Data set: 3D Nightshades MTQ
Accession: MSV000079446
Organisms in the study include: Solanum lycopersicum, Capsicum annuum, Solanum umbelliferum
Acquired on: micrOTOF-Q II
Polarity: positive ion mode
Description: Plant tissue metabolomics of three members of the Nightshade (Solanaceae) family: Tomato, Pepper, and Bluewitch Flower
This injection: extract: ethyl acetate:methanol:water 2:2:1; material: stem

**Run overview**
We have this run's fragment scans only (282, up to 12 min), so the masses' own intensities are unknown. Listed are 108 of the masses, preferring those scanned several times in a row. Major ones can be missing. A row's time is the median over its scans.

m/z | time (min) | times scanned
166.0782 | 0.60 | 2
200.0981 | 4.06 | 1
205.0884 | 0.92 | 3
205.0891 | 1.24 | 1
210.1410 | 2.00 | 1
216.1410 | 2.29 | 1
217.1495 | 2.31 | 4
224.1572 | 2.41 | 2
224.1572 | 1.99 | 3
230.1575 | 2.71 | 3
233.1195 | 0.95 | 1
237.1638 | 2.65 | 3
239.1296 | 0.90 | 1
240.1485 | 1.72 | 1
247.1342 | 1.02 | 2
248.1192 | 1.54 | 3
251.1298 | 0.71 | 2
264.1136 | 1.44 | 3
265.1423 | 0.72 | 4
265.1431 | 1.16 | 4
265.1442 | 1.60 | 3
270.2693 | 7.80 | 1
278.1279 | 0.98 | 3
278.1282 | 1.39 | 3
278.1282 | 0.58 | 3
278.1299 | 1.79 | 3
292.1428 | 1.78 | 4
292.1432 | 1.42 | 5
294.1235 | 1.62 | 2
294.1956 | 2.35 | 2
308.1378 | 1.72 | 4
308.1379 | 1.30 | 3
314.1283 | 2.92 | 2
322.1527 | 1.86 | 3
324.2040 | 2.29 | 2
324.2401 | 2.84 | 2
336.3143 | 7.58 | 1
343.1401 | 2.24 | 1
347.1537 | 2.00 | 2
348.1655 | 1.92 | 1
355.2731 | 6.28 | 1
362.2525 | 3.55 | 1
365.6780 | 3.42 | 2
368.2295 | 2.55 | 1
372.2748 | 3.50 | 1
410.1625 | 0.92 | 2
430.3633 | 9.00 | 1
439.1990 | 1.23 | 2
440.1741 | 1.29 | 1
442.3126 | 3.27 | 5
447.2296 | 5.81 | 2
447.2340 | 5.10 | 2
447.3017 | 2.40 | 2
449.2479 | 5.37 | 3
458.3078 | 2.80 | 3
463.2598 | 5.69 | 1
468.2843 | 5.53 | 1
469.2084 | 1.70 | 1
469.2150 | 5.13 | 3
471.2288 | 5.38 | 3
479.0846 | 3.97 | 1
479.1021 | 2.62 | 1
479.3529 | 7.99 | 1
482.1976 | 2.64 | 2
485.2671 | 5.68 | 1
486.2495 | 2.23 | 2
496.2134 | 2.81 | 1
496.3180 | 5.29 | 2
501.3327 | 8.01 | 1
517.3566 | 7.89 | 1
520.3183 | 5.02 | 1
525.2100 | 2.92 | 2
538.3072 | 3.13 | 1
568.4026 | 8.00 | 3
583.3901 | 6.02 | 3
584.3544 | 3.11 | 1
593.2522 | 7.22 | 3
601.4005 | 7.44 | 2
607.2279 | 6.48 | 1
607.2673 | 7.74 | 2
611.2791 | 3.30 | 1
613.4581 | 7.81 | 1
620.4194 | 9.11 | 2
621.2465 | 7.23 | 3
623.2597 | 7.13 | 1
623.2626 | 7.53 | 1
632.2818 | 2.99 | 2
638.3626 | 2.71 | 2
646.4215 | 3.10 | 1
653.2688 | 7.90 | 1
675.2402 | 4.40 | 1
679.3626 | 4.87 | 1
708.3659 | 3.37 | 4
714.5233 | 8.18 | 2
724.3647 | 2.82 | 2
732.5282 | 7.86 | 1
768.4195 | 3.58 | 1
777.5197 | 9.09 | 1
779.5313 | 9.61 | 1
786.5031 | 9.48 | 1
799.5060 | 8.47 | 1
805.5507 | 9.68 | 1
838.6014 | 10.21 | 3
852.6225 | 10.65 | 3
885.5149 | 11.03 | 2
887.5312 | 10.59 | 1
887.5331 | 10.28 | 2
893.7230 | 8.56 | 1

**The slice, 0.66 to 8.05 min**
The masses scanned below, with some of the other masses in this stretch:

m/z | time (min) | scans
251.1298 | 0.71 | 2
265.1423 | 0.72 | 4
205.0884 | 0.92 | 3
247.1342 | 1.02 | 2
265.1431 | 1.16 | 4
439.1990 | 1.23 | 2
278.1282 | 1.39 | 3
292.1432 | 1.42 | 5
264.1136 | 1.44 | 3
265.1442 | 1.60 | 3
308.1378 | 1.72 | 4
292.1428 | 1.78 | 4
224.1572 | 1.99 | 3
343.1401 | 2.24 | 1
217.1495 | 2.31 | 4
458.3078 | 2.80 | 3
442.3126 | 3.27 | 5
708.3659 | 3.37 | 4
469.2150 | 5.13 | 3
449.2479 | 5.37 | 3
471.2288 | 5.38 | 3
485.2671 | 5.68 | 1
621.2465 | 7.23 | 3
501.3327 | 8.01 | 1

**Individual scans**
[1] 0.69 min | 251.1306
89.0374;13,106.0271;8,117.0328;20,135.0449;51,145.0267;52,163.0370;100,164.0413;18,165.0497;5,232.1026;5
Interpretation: Likely formula C14H18O4 ([M+H]+, ion C14H19O4+). Much of the strong signal is not assigned to this ion.

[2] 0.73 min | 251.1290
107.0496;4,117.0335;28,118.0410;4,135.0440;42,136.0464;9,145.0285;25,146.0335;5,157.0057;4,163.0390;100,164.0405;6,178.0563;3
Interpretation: Likely formula C14H18O4 ([M+H]+, ion C14H19O4+).
Peak formulas, by exact mass: 107.0496 = C7H7O+ | 117.0335 = C8H5O+ | 135.0440 = C8H7O2+ | 163.0390 = C9H7O3+ (C5H12O lost)

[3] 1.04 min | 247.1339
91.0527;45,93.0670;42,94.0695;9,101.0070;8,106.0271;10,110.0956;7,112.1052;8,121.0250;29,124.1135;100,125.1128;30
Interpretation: The ion is C15H19O3+. This ion alone may not settle the call. Much of the strong signal is not assigned to this ion.

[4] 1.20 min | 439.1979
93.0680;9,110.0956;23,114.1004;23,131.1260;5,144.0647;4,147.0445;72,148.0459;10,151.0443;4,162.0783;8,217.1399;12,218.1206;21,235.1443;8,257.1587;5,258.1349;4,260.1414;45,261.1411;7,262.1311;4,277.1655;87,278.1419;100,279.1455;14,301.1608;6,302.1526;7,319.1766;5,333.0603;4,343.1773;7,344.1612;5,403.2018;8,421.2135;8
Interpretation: Likely formula C23H26N4O5 ([M+H]+, ion C23H27N4O5+).
Peak formulas, by exact mass: 93.0680 = C7H9+ | 110.0956 = C7H12N+ | 147.0445 = C9H7O2+ | 235.1443 = C13H19N2O2+ | 257.1587 = C11H21N4O3+ | 261.1411 = C18H17N2+ | 277.1655 = C14H21N4O2+ | 319.1766 = C16H23N4O3+ | 343.1773 = C18H23N4O3+ (C5H4O2 lost) | 344.1612 = C18H22N3O4+ (C5H5NO lost)

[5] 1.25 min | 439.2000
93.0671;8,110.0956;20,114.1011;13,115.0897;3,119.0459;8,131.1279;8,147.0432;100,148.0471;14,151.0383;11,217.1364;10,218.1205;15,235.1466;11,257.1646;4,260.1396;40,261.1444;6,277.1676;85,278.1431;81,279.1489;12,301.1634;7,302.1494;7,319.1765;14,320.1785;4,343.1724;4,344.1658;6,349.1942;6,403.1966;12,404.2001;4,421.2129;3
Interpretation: Likely formula C23H26N4O5 ([M+H]+, ion C23H27N4O5+).
Peak formulas, by exact mass: 93.0671 = C2H9N2O2+ | 110.0956 = C7H12N+ | 114.1011 = C5H12N3+ | 119.0459 = C3H7N2O3+ | 131.1279 = C5H15N4+ | 147.0432 = C9H7O2+ | 151.0383 = C8H7O3+ | 257.1646 = C16H21N2O+ | 260.1396 = C14H18N3O2+ | 302.1494 = C16H20N3O3+ | 319.1765 = C16H23N4O3+ | 349.1942 = C22H25N2O2+ (CH2N2O3 lost)

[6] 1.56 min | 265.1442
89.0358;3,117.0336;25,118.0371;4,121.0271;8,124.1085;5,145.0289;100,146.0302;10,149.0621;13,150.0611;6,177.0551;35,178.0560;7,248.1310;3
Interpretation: Likely formula C15H20O4 ([M+H]+, ion C15H21O4+). This scan alone may not settle the call.
Peak formulas, by exact mass: 117.0336 = C8H5O+ | 121.0271 = C7H5O2+ | 145.0289 = C9H5O2+ | 177.0551 = C10H9O3+ (C5H12O lost)
Chance of each structure for C15H20O4 [M+H]+: COc1cc(C=CC(=O)OCCC(C)C)ccc1O 0.06 | pentyl 3-(4-hydroxy-3-methoxyphenyl)prop-2-enoate, CCCCCOC(=O)C=Cc1ccc(O)c(OC)c1 0.04 | CCC(C)COC(=O)C=Cc1ccc(O)c(OC)c1 0.03 | other 0.87

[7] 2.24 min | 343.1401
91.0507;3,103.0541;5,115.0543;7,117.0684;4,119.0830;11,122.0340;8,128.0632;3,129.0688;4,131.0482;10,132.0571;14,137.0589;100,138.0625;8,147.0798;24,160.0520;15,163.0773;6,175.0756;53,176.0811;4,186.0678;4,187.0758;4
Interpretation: Likely formula C16H22O8 ([M+H]+, ion C16H23O8+).
Peak formulas, by exact mass: 103.0541 = C8H7+ | 115.0543 = C9H7+ | 129.0688 = C10H9+ | 131.0482 = C9H7O+ | 137.0589 = C8H9O2+ | 147.0798 = C10H11O+ | 163.0773 = C10H11O2+ | 175.0756 = C11H11O2+

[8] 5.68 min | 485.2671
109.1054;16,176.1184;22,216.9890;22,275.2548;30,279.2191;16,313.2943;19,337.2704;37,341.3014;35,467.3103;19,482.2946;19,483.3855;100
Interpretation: The ion is C23H43NaO7P+. This ion alone may not settle the call.

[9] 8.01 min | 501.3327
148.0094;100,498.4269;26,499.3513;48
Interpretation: Ion formula probably C29H50KO4+. This ion alone may not settle the call.

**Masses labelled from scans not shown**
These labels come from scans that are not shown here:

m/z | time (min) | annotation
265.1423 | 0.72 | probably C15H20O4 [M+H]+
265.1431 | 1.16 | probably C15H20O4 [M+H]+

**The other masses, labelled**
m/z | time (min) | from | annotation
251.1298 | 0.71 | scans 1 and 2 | probably C14H18O4 [M+H]+ (the spectrum may be mixed)
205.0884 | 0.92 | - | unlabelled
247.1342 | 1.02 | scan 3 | probably C15H19O3+ (the spectrum may be mixed)
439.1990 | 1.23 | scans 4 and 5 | probably C23H26N4O5 [M+H]+
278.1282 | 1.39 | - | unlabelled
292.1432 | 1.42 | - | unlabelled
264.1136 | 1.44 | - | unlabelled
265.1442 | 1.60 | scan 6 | probably C15H20O4 [M+H]+
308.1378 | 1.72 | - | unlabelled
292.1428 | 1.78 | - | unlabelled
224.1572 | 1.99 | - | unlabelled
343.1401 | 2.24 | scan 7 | probably C16H22O8 [M+H]+
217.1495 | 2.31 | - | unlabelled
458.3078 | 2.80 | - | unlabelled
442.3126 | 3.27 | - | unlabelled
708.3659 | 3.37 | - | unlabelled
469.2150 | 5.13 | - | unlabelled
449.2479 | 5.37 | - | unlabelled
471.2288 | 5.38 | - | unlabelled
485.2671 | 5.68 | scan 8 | probably C23H43NaO7P+
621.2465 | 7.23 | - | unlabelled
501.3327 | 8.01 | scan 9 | tentatively C29H50KO4+